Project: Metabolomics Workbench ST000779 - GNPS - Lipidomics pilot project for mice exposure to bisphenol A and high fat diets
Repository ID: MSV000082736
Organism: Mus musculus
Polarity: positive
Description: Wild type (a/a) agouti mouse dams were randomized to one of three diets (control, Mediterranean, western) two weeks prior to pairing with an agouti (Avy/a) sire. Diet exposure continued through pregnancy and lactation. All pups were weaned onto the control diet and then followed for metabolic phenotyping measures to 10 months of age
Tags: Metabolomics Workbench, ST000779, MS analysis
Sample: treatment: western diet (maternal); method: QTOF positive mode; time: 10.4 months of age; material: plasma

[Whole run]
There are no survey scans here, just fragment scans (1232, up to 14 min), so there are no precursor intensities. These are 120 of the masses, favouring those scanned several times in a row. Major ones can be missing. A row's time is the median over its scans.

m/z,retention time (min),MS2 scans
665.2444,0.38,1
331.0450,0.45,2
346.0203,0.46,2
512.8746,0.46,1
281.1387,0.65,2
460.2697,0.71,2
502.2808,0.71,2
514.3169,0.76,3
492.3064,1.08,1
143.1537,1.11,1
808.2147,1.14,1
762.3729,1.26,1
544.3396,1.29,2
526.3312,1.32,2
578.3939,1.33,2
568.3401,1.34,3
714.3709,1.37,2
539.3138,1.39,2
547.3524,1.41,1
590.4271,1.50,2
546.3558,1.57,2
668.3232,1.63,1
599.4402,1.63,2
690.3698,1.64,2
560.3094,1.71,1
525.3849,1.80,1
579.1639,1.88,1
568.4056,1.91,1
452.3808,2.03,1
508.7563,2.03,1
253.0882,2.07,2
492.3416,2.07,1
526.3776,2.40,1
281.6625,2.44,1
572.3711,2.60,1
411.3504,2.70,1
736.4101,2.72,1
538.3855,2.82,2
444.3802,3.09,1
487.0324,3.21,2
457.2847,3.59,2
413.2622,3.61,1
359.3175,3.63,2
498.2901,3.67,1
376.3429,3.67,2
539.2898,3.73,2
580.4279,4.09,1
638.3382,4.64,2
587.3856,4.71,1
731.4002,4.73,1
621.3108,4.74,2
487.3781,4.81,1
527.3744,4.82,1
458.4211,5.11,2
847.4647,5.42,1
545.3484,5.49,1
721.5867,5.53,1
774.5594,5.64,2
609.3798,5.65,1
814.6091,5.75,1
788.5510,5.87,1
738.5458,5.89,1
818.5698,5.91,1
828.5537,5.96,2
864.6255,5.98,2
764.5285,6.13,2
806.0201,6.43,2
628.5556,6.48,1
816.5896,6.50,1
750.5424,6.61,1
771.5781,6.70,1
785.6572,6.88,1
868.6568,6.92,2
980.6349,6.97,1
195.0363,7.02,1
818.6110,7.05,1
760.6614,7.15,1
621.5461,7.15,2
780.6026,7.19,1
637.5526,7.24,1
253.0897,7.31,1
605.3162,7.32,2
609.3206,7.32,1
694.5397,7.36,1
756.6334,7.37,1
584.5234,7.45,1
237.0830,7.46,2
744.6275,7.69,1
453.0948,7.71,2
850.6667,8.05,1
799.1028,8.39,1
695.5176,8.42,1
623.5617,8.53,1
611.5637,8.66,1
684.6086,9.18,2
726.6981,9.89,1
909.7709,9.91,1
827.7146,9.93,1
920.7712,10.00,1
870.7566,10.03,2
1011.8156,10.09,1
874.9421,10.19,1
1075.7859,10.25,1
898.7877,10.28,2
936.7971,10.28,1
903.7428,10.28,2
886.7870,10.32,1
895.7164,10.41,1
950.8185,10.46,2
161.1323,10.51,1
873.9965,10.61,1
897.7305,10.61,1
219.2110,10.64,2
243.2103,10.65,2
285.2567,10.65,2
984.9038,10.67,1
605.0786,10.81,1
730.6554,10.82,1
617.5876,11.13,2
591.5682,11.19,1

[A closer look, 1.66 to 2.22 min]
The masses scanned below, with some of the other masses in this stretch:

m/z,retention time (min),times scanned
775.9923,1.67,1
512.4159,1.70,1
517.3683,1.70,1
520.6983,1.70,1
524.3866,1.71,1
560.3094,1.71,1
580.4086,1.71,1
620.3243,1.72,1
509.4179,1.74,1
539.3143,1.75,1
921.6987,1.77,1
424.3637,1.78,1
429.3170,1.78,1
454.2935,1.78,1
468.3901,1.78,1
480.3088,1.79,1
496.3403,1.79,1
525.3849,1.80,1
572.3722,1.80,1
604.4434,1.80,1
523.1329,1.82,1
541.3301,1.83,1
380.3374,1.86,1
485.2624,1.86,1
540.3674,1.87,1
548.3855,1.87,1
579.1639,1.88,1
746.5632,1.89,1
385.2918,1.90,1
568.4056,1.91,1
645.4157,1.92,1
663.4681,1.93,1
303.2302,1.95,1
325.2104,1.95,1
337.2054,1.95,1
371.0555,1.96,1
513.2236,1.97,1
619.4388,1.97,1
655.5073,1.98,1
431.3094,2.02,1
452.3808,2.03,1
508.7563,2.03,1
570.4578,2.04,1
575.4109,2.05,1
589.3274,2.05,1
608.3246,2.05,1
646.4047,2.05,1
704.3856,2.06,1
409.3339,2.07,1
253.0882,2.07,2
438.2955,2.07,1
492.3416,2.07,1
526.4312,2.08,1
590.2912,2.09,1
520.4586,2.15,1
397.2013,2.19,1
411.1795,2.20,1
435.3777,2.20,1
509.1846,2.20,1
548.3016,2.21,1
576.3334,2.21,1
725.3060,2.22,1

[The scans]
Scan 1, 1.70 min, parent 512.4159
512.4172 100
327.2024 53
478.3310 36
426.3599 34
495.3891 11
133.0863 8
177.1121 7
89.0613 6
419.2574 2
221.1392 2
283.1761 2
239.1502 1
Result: Fragments: 426.3599 C25H48NO4+, 327.2024 C14H31O8+. Ion formula C26H58NO8+; adduct and structure open. Likely class: Organooxygen compounds.

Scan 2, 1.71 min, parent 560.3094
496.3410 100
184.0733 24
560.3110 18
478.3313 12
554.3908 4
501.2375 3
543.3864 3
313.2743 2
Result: Tentatively the lipid LPC 18:1 (C26H52NO7P, [M+K]+). Another ion of the same compound would help confirm this.

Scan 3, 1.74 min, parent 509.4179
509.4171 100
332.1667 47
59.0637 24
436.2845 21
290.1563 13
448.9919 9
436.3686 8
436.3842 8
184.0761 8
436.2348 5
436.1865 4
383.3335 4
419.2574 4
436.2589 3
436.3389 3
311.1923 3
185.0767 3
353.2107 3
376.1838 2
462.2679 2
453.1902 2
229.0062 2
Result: Ion formula C26H57N2O7+; adduct and structure open. Another ion of the same compound would help confirm this.

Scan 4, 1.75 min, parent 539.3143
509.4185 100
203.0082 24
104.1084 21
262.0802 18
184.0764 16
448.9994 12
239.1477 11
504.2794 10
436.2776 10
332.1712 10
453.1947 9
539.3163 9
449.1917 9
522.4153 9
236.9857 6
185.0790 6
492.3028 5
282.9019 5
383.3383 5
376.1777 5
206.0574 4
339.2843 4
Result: Mass differences fit H2O + NH3 to 504.2794. By mass alone: 104.1084 C5H14NO+.

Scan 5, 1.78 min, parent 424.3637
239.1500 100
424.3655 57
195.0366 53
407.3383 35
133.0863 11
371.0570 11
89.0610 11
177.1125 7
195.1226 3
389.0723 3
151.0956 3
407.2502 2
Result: Mass differences fit NH3 to 407.3383. Fragment formulas: 407.3383 C22H47O6+, 239.1500 C10H23O6+. [M+NH4]+ of C22H46O6; probably Laureth-5, CCCCCCCCCCCCOCCOCCOCCOCCOCCO or a near isomer. Likely class: Organooxygen compounds.

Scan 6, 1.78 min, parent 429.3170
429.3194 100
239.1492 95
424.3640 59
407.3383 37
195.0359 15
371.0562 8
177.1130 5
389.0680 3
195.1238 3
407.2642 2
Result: Appears at about the same time as scan 5, and the two masses fit one molecule, C22H46O6, as [M+NH4]+ there and [M+Na]+ here. The ion is then C22H46NaO6+.

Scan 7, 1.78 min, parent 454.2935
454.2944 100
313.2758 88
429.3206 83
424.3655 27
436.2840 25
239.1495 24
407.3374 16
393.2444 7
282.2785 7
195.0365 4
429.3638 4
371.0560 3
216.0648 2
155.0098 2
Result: Assigned product ions: 436.2840 C21H43NO6P+, 313.2758 C19H37O3+. LPE 16:0, C21H44NO7P, [M+H]+; lysophosphatidylethanolamine by its class-specific fragments. Branching and the place of the chain on the backbone are not determined.

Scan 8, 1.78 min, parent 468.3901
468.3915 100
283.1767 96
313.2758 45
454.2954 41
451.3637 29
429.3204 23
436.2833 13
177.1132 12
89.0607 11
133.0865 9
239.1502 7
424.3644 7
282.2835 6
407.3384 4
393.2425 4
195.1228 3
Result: Assigned product ions: 451.3637 C24H51O7+, 283.1767 C12H27O7+. Likely formula C24H50O7 ([M+NH4]+, ion C24H54NO7+). Likely class: Organooxygen compounds.
Chance of each structure for C24H50O7 [M+NH4]+: Hexaethylene glycol monododecyl ether, CCCCCCCCCCCCOCCOCCOCCOCCOCCOCCO 45%; CCCCCCCCCCC(C)OCCOCCOCCOCCOCCOCCO (in silico) 4%; CCCCCCCC(CCCC)OCCOCCOCCOCCOCCOCCO 3%; something else 48%

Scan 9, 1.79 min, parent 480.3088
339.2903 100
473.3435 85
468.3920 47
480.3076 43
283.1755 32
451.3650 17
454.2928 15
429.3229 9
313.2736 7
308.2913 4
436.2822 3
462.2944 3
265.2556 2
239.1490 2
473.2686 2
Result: Assigned product ions: 454.2928 C21H45NO7P+, 339.2903 C21H39O3+, 313.2736 C19H37O3+. Lipid: LPE 18:1 (C23H46NO7P, [M+H]+). Double-bond position and branching are not determined.

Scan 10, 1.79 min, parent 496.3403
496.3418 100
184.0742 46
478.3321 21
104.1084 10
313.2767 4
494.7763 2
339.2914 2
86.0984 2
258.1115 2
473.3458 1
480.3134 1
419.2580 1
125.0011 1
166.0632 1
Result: Lipid: LPC 16:0 (C24H50NO7P, [M+H]+). The spectrum gives chain length, not branching or attachment site.

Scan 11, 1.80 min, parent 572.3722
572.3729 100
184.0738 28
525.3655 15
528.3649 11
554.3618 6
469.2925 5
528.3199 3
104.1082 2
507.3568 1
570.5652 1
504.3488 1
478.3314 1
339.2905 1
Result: lysophosphatidylcholine; LPC 22:4; C30H54NO7P; [M+H]+. Double-bond position and branching are not determined.

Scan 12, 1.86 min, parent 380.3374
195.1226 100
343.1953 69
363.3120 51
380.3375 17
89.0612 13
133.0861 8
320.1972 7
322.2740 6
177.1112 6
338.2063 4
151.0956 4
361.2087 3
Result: Mass differences fit NH3 to 363.3120. [M+NH4]+ of C20H42O5; a weak lead is 3,6,9,12-Tetraoxatetracosan-1-ol, CCCCCCCCCCCCOCCOCCOCCOCCO or something close to it. Likely class: Organooxygen compounds. A better scan would help confirm this.

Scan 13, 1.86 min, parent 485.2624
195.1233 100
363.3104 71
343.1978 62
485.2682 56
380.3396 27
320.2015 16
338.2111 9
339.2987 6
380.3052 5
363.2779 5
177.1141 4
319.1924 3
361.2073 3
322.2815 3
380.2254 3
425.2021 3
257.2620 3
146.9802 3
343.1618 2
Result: Tentative composition C23H43NaO7P+. Another ion of the same compound would help confirm this.

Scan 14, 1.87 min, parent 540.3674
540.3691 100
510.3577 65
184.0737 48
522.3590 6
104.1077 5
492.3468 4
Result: Mass differences fit CH2O to 510.3577. Fragment formulas: 522.3590 C26H53NO7P+, 510.3577 C25H53NO7P+, 492.3468 C25H51NO6P+, 184.0737 C5H15NO4P+, 104.1077 C5H14NO+. Tentatively the lipid LPC 18:0;O (C26H54NO8P, [M+H]+).

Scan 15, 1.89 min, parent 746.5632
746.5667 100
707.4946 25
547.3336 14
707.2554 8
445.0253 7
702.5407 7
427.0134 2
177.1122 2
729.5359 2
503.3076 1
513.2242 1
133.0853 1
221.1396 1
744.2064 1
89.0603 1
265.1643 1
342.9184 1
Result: Tentative composition C37H80NO13+. The call may need more than this one scan.

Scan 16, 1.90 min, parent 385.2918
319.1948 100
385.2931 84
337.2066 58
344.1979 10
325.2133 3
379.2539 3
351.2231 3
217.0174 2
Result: Comes out with scan 12, and together they fit one molecule, C20H42O5, as [M+NH4]+ there and [M+Na]+ here. That would make the ion C20H42NaO5+.

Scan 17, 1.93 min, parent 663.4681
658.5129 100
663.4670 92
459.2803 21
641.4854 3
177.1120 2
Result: Tentative composition C33H68NaO11+. Another ion of the same compound would help confirm this.

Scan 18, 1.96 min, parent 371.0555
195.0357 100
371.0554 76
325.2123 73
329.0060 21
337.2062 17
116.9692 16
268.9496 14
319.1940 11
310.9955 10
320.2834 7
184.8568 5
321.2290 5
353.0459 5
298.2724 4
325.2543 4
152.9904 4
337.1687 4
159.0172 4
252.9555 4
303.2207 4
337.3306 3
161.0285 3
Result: Reads as metal adduct ion. A better scan would help confirm this.

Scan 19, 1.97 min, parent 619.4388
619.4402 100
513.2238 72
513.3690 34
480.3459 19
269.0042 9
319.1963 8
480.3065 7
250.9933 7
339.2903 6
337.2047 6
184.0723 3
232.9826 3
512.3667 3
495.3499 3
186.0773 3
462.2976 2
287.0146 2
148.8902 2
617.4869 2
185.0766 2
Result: Tentative composition C31H64NaO10+. Another ion of the same compound would help confirm this.

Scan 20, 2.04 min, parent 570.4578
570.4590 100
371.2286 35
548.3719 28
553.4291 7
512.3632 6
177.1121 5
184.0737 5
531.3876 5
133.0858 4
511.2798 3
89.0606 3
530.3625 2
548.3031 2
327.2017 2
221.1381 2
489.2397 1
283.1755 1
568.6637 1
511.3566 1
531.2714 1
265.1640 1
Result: Fragments: 553.4291 C29H61O9+, 371.2286 C16H35O9+, 177.1121 C8H17O4+, 133.0858 C6H13O3+. Likely formula C29H60O9 ([M+NH4]+, ion C29H64NO9+).
Chance of each structure for C29H60O9 [M+NH4]+: CCCCCCCCCCCC(C)OCCOCCOCCOCCOCCOCCOCCOCCO 23%; CCCCCCCCCCCCCOCCOCCOCCOCCOCCOCCOCCOCCO 6%; CCCCCCC(CCCCCC)OCCOCCOCCOCCOCCOCCOCCOCCO (in silico) 3%; something else 68%

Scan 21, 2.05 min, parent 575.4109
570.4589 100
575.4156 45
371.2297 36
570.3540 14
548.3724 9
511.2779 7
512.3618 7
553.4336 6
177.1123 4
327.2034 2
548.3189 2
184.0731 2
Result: Elutes with scan 20, and the two masses fit one molecule, C29H60O9, as [M+NH4]+ there and [M+Na]+ here. The ion is then C29H60NaO9+.

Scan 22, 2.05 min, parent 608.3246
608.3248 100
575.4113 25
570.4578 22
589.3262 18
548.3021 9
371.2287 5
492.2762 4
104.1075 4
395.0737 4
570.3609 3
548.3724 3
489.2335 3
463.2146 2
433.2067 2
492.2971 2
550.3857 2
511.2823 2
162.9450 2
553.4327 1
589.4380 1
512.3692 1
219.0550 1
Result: Mass differences fit C2H4O2 to 548.3021. By mass alone: 104.1075 C5H14NO+.

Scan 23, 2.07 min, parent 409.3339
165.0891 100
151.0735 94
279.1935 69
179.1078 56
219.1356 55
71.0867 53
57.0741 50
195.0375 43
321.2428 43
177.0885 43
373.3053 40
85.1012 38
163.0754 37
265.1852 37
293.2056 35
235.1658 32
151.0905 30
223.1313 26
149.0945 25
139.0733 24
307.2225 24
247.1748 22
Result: By mass alone: 85.1012 C6H13+, 71.0867 C5H11+.

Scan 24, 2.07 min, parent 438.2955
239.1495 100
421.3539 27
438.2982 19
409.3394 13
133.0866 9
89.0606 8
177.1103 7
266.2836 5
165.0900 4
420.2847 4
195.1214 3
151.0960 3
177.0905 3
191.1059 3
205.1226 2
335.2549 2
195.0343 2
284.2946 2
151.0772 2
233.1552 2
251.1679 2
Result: Tentative composition C21H45NO6P+.

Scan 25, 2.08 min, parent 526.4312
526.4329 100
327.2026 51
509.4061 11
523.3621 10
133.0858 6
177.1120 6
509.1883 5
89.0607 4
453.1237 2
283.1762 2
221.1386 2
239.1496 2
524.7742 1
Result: Assigned product ions: 509.4061 C27H57O8+, 327.2026 C14H31O8+. Likely formula C27H56O8 ([M+NH4]+, ion C27H60NO8+). Likely class: Organooxygen compounds.

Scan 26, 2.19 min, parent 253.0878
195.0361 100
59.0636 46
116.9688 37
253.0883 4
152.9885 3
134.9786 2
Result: Tentative composition C16H13O3+. Possibly formed in the source. Some main peaks are unassigned, so the spectrum may be mixed.

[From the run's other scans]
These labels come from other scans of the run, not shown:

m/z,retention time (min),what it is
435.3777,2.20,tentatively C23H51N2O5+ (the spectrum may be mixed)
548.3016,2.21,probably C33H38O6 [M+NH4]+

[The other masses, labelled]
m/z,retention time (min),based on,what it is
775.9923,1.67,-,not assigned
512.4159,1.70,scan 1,"C26H58NO8+, in a PEG-type series, so probably a contaminant"
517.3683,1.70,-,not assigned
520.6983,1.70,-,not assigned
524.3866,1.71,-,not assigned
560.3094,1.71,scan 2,"tentatively LPC 18:1, C26H52NO7P [M+K]+"
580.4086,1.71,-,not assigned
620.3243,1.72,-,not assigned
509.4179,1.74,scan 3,probably C26H57N2O7+
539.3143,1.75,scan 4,not assigned
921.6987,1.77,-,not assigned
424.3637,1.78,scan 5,"likely Laureth-5 or an isomer, C22H46O6 [M+NH4]+, usually a lab contaminant"
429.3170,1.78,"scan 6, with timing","probably [M+Na]+ of the molecule that gives 424.3637 (likely Laureth-5 or an isomer), usually a lab contaminant"
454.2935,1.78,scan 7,"LPE 16:0, C21H44NO7P [M+H]+"
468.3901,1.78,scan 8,"probably C24H50O7 [M+NH4]+, in a PEG-type series, so probably a contaminant"
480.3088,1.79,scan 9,"LPE 18:1, C23H46NO7P [M+H]+"
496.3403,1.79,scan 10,"LPC 16:0, C24H50NO7P [M+H]+"
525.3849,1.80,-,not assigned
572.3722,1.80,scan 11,"LPC 22:4, C30H54NO7P [M+H]+"
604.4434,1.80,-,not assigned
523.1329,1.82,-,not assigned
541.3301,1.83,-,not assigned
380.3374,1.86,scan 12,"tentatively 3,6,9,12-Tetraoxatetracosan-1-ol or an isomer, C20H42O5 [M+NH4]+, usually a lab contaminant"
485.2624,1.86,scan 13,tentatively C23H43NaO7P+
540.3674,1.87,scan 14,"tentatively LPC 18:0;O, C26H54NO8P [M+H]+"
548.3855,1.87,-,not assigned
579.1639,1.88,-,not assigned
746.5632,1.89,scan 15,tentatively C37H80NO13+
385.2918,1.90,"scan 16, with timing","probably [M+Na]+ of the molecule that gives 380.3374 (tentatively 3,6,9,12-Tetraoxatetracosan-1-ol or an isomer), usually a lab contaminant"
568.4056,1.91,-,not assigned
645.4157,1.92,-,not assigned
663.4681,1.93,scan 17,"tentatively C33H68NaO11+, in a PEG-type series, so probably a contaminant"
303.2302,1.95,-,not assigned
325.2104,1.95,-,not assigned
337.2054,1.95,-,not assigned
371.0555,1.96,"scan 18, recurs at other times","probably a metal adduct ion (perhaps background, or a peak's tail)"
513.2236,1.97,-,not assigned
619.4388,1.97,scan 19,"tentatively C31H64NaO10+, in a PEG-type series, so probably a contaminant"
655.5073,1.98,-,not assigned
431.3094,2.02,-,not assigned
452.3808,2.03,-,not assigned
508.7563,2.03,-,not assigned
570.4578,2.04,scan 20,probably C29H60O9 [M+NH4]+
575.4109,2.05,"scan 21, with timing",probably [M+Na]+ of the molecule that gives 570.4578 (C29H60O9)
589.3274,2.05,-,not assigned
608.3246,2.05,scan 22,not assigned
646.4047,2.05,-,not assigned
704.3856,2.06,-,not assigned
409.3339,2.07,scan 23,not assigned
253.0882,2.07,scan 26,tentatively C16H13O3+ (the spectrum may be mixed)
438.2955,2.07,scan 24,tentatively C21H45NO6P+
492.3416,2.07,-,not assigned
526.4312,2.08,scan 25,probably C27H56O8 [M+NH4]+
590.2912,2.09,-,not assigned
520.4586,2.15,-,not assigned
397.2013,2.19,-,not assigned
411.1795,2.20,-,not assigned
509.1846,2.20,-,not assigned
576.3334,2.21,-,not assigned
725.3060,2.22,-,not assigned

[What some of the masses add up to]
- At 1.78 min, 2 masses probably come from one molecule, likely Laureth-5 or an isomer (C22H46O6), usually a lab contaminant: 424.3637 [M+NH4]+ and 429.3170 [M+Na]+.
- At 1.86 min, 2 masses probably come from one molecule, tentatively 3,6,9,12-Tetraoxatetracosan-1-ol or an isomer (C20H42O5), usually a lab contaminant: 380.3374 [M+NH4]+ and 385.2918 [M+Na]+.
- At 2.04 min, 2 masses probably come from one molecule, C29H60O9: 570.4578 [M+NH4]+ and 575.4109 [M+Na]+.